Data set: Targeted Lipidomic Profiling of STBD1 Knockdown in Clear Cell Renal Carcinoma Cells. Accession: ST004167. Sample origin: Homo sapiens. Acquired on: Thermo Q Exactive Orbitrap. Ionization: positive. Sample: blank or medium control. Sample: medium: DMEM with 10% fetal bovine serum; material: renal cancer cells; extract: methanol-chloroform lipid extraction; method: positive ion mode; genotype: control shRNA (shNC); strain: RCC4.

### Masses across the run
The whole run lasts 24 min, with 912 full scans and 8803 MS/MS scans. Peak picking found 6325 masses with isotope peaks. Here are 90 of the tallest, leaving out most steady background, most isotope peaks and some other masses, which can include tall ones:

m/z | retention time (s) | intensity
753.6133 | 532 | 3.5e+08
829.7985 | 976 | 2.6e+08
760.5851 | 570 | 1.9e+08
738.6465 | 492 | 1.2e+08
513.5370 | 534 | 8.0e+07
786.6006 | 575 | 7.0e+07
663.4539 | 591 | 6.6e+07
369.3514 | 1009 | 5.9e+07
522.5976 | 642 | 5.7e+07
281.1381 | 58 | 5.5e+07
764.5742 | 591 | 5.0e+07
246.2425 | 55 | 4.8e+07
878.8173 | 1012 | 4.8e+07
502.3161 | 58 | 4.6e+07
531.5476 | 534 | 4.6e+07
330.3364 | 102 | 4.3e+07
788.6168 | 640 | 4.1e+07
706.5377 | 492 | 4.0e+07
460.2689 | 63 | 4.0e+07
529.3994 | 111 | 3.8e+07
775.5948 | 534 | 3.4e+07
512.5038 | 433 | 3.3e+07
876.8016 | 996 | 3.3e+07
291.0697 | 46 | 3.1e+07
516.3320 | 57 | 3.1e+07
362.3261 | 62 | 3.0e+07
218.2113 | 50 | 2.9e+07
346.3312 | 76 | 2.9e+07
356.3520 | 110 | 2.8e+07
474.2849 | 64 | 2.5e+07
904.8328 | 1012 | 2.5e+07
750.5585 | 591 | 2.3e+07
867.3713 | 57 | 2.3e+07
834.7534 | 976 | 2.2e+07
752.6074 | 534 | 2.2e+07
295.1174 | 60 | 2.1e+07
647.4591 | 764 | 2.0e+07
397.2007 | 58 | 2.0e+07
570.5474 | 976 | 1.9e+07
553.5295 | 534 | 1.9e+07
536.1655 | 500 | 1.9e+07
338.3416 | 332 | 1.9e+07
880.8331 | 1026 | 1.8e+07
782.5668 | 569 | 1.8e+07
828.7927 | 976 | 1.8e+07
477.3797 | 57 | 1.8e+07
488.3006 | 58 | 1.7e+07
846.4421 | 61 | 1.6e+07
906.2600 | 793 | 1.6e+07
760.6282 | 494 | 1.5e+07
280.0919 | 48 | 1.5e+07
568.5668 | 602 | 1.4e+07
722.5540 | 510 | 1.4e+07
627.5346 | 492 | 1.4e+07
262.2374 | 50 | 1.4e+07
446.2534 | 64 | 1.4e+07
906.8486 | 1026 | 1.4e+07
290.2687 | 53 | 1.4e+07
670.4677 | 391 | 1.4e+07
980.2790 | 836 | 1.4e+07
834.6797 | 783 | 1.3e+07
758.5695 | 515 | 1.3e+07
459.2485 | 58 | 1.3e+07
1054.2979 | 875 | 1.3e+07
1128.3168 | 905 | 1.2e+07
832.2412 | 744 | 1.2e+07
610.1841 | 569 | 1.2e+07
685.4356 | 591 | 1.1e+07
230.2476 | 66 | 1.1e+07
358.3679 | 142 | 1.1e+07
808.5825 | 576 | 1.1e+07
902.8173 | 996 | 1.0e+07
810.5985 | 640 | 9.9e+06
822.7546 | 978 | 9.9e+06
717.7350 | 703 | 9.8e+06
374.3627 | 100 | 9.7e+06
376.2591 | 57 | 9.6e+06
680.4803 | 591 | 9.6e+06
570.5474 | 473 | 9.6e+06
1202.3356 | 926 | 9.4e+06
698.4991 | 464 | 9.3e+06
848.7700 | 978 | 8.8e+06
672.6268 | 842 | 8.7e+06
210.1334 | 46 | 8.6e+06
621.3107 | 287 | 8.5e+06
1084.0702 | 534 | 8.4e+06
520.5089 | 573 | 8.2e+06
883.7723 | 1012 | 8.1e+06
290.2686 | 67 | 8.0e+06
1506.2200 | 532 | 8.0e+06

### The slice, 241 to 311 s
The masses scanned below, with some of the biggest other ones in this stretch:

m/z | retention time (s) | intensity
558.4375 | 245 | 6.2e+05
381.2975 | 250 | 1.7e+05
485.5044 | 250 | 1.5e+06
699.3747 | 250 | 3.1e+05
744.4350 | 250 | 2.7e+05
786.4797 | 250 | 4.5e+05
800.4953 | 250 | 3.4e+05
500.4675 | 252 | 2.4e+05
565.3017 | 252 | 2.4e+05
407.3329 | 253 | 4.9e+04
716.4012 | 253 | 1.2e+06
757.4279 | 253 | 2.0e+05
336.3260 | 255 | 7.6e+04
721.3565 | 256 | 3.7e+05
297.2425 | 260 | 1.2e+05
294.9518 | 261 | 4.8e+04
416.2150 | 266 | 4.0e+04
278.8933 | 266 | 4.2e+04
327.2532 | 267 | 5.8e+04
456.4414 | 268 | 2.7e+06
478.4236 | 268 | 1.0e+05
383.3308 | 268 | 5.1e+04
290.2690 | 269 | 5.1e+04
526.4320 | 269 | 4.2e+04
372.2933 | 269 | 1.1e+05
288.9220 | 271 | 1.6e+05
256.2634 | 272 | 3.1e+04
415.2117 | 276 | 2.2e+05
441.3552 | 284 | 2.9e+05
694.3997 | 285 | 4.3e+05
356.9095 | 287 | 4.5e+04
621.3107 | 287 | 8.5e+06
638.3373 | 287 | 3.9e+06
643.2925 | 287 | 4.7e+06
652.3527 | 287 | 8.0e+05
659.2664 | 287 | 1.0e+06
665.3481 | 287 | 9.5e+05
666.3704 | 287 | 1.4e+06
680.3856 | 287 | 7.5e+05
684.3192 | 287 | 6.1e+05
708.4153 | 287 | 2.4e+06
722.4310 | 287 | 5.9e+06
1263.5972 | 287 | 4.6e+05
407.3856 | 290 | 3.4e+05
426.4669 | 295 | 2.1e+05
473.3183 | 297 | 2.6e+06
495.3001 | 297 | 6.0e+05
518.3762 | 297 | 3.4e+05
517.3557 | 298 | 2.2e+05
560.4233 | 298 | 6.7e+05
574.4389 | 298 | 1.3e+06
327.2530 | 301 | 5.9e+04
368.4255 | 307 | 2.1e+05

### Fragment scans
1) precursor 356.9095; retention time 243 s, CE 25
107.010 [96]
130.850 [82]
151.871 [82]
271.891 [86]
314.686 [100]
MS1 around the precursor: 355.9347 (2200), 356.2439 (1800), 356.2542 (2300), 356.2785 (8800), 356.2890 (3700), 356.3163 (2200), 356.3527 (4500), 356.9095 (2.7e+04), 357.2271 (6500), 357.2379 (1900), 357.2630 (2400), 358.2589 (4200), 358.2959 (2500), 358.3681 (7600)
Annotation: Likely inorganic or metal-containing ion. Confidence 0.65.

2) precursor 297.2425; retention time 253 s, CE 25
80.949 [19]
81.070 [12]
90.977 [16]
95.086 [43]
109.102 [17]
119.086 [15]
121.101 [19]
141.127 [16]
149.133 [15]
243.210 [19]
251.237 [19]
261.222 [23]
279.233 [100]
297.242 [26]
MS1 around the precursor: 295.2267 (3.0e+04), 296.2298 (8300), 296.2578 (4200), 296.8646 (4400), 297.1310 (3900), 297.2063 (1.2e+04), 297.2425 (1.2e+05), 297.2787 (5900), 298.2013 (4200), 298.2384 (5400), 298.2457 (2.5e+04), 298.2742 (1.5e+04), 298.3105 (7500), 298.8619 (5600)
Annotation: Composition C18H33O3+; not identified further. Confidence 1.00.
Annotated peaks: m/z 297.242 precursor; m/z 279.233 C18H31O2+ (loss of H2O); m/z 261.222 C18H29O+ (loss of 2 H2O); m/z 149.133 C11H17+; m/z 121.101 C9H13+; m/z 119.086 C9H11+; m/z 109.102 C8H13+; m/z 95.086 C7H11+; m/z 81.070 C6H9+

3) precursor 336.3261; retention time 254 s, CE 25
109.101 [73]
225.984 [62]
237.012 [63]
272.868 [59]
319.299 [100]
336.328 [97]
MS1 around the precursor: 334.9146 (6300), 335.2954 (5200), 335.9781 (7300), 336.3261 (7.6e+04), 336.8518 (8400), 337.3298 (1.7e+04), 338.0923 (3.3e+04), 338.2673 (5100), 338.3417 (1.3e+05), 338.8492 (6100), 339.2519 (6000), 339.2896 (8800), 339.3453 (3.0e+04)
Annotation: Best ion formula, uncertain: C22H42NO+. A better scan would help confirm this.

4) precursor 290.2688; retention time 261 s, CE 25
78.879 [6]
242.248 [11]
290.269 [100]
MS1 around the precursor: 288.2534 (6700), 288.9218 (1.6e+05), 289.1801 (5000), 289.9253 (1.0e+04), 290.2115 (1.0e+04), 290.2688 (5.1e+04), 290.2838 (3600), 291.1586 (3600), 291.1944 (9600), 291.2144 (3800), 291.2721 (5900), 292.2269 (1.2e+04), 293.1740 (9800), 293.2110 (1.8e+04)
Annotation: Best ion formula, uncertain: C16H36NO3+. A better scan would help confirm this. Confidence 0.75.
Annotated peaks: m/z 290.269 precursor; m/z 242.248 C15H32NO+ (loss of CH4O2)

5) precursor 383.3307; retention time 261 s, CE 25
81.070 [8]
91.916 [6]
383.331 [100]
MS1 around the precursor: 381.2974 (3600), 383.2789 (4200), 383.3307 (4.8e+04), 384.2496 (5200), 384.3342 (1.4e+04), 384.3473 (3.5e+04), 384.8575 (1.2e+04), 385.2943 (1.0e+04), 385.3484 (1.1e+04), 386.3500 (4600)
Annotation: Best ion formula, uncertain: C27H43O+. A better scan would help confirm this. Confidence 0.80.
Possible structures for C27H42O [M+H]+ (probability): 3,5-cholestadien-7-one, CC(C)CCCC(C)C1CCC2C3C(=O)C=C4C=CCCC4(C)C3CCC12C (0.26); Dendronesterone A, CC(C)CC=CC(C)C1CCC2C3CCC4CC(=O)C=CC4(C)C3CCC12C (0.08); CC(C)C1CCC1(C)C1CCC2C3=CC=C4CC(O)CCC4(C)C3CCC21C (0.04); CC(C)CC=CC(C)C1CCC2C3CC(=O)C4CC=CCC4(C)C3CCC12C (0.03); not listed (0.59)
Annotated peaks: m/z 383.331 precursor; m/z 81.070 C6H9+

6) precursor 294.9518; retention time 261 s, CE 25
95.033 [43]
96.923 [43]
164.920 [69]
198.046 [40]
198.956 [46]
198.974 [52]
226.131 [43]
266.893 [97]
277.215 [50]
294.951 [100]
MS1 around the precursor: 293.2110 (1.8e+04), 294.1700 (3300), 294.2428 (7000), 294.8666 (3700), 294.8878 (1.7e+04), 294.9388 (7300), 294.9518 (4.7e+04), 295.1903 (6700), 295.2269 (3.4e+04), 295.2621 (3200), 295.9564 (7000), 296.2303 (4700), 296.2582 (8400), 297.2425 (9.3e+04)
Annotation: Likely inorganic or metal-containing ion. A better scan would help confirm this. Confidence 0.78. The spectrum may be mixed.

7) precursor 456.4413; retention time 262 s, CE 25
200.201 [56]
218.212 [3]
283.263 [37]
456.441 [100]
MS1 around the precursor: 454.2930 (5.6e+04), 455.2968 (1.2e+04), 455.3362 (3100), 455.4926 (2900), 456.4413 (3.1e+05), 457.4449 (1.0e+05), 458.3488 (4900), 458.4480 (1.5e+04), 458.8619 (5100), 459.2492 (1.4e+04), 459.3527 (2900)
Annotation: Composition C28H58NO3+; not identified further. A better scan would help confirm this. Confidence 0.93.
Possible structures for C28H57NO3 [M+H]+ (probability): 6-(6-hydroxyhexylamino)hexyl 2-hexyldecanoate, CCCCCCCCC(CCCCCC)C(=O)OCCCCCCNCCCCCCO (0.05); CCCCCCC(C)(C(=O)OCCCCCCN(CC)CCCCO)C(C)CCCCC (0.04); 8-(4-hydroxybutylamino)octyl 2-hexyldecanoate, CCCCCCCCC(CCCCCC)C(=O)OCCCCCCCCNCCCCO (0.03); 7-(5-hydroxypentylamino)heptyl 2-hexyldecanoate, CCCCCCCCC(CCCCCC)C(=O)OCCCCCCCNCCCCCO (0.03); 6-[ethyl(4-hydroxybutyl)amino]hexyl 2-hexyldecanoate, CCCCCCCCC(CCCCCC)C(=O)OCCCCCCN(CC)CCCCO (0.03); not listed (0.82)
Annotated peaks: m/z 456.441 precursor; m/z 218.212 C12H28NO2+; m/z 200.201 C12H26NO+

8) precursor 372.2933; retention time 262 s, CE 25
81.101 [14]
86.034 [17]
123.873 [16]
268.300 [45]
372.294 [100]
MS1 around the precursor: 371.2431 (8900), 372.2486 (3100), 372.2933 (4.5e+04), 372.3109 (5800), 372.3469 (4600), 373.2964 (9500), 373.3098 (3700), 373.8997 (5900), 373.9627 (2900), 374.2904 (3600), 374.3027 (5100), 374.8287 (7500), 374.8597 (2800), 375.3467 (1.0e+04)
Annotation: Best ion formula, uncertain: C21H42NO2S+.

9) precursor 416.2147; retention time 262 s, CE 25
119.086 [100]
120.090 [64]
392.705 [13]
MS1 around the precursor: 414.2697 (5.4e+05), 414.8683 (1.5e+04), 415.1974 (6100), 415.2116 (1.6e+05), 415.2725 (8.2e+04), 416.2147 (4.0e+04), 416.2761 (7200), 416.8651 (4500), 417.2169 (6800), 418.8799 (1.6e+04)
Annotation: Best ion formula, uncertain: C24H31O6+. The selected precursor is its M+1 isotope peak. Confidence 0.90.

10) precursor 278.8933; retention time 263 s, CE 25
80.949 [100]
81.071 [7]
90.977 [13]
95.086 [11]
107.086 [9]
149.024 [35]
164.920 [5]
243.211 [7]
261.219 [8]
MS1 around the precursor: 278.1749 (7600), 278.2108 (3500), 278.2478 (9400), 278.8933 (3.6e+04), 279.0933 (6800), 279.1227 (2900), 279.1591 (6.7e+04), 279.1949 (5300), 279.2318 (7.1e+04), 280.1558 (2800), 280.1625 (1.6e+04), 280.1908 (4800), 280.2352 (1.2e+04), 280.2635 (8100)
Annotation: Unassigned. The spectrum may be mixed.

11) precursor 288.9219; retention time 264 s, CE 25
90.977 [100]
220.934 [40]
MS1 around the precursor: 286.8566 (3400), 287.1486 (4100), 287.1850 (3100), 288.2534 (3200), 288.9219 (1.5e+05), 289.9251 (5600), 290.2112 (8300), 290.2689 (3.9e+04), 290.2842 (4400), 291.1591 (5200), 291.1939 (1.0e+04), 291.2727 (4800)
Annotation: Likely inorganic or metal-containing ion. Confidence 0.65.

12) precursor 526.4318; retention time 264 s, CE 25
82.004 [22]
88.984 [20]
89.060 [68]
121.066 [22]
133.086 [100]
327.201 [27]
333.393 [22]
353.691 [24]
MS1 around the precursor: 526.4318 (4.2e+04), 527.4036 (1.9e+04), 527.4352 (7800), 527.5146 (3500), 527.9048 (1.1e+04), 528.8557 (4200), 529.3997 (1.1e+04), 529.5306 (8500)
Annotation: Likely formula C27H56O8 ([M+NH4]+, ion C27H60NO8+). Confidence 0.94. Likely class: Organooxygen compounds.
Annotated peaks: m/z 121.066 C8H9O+

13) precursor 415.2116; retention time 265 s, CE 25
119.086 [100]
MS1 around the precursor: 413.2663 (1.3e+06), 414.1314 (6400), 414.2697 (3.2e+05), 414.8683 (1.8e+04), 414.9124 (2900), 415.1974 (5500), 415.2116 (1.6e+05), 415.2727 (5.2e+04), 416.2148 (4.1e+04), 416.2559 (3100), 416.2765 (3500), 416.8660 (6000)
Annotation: Composition C24H31O6+; not identified further. Confidence 0.92.
Annotated peaks: m/z 119.086 C9H11+

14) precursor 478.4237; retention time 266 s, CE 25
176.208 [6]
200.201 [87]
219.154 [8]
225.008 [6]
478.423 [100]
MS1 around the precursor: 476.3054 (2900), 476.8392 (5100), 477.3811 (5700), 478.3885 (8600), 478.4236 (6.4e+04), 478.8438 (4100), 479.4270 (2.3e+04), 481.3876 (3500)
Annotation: Composition C28H57NNaO3+; not identified further. This ion alone may not settle the call. Confidence 0.93.
Annotated peaks: m/z 478.423 precursor; m/z 200.201 C12H26NO+

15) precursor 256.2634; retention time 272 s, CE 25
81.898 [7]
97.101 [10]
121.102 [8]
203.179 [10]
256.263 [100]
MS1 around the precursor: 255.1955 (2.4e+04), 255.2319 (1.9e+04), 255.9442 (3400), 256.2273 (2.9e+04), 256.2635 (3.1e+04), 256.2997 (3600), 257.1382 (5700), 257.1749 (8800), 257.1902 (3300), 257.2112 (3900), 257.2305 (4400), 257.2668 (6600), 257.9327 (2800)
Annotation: Composition C16H34NO+; not identified further. Confidence 0.92.
Annotated peaks: m/z 256.263 precursor; m/z 121.102 C9H13+; m/z 97.101 C7H13+

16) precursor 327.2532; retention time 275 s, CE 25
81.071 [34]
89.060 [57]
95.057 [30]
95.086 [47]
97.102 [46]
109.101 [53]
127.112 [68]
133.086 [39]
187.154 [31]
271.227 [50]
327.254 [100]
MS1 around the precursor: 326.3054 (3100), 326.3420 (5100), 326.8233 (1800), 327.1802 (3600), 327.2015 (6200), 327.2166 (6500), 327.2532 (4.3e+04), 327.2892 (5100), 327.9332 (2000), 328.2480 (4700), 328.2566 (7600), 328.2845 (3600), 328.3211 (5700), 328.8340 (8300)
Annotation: Composition C19H35O4+; not identified further. Confidence 1.00.
Annotated peaks: m/z 327.254 precursor; m/z 127.112 C8H15O+; m/z 109.101 C8H13+; m/z 97.102 C7H13+; m/z 95.086 C7H11+; m/z 81.071 C6H9+

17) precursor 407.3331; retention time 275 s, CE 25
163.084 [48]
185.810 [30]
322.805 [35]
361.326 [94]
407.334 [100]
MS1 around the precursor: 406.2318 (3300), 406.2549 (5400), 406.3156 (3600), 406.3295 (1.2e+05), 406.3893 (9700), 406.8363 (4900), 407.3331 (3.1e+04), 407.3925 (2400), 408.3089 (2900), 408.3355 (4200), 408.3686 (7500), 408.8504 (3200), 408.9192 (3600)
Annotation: Best ion formula, uncertain: C23H45NNaO3+. The selected precursor is its M+1 isotope peak.

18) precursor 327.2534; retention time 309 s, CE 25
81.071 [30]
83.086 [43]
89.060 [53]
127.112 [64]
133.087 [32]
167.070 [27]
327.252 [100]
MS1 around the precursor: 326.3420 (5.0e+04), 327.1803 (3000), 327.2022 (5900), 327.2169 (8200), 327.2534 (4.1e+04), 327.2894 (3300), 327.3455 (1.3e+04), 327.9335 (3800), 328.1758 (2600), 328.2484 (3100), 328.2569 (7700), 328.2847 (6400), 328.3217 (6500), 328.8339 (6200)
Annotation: Composition C19H35O4+; not identified further. Confidence 1.00.
Annotated peaks: m/z 327.252 precursor; m/z 127.112 C8H15O+; m/z 83.086 C6H11+; m/z 81.071 C6H9+

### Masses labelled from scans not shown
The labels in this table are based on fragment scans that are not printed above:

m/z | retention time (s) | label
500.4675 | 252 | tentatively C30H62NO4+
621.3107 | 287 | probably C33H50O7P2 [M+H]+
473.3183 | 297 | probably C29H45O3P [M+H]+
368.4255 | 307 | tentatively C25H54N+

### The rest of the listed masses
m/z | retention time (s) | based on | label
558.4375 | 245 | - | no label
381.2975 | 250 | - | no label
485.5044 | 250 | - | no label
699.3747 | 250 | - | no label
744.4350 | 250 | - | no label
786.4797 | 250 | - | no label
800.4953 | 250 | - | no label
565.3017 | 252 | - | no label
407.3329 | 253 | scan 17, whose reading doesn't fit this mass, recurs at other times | no label (perhaps background, or a peak's tail)
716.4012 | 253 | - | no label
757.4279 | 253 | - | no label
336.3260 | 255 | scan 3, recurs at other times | tentatively C22H42NO+ (perhaps background, or a peak's tail)
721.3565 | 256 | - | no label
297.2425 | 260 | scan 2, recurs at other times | C18H33O3+ (perhaps background, or a peak's tail)
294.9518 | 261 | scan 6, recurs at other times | probably an inorganic or metal-containing ion (perhaps background, or a peak's tail)
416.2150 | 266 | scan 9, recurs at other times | perhaps an isotope peak of C24H31O6+ (perhaps background, or a peak's tail)
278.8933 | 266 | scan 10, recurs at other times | no label (perhaps background, or a peak's tail)
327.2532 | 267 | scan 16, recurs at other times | C19H35O4+ (perhaps background, or a peak's tail)
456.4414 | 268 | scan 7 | probably C28H58NO3+
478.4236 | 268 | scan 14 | probably C28H57NNaO3+
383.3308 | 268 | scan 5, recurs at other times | tentatively C27H43O+ (perhaps background, or a peak's tail)
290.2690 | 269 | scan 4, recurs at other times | tentatively C16H36NO3+ (perhaps background, or a peak's tail)
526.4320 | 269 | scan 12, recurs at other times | probably C27H56O8 [M+NH4]+ (perhaps background, or a peak's tail)
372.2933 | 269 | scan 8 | tentatively C21H42NO2S+
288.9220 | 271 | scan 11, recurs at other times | probably an inorganic or metal-containing ion (perhaps background, or a peak's tail)
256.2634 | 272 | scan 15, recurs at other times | C16H34NO+ (perhaps background, or a peak's tail)
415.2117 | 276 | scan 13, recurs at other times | C24H31O6+ (perhaps background, or a peak's tail)
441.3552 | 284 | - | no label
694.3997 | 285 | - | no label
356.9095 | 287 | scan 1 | probably an inorganic or metal-containing ion
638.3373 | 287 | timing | probably [M+NH4]+ of the molecule that gives 621.3107 (C33H50O7P2)
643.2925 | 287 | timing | probably [M+Na]+ of the molecule that gives 621.3107 (C33H50O7P2)
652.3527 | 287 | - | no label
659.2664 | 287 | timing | probably [M+K]+ of the molecule that gives 621.3107 (C33H50O7P2)
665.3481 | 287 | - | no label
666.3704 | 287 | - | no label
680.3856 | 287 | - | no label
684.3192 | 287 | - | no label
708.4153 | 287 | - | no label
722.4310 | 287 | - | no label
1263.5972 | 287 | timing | probably [2M+Na]+ of the molecule that gives 621.3107 (C33H50O7P2)
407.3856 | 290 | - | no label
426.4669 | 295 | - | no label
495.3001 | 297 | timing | probably [M+Na]+ of the molecule that gives 473.3183 (C29H45O3P)
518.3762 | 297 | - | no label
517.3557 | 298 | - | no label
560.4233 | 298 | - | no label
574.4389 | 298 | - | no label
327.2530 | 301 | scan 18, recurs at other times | C19H35O4+ (perhaps background, or a peak's tail)

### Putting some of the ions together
- At 287 s, 5 masses probably come from one molecule, C33H50O7P2: 621.3107 [M+H]+, 643.2925 [M+Na]+, 638.3373 [M+NH4]+, 659.2664 [M+K]+ and 1263.5972 [2M+Na]+.
- At 297 s, 2 masses probably come from one molecule, C29H45O3P: 473.3183 [M+H]+ and 495.3001 [M+Na]+.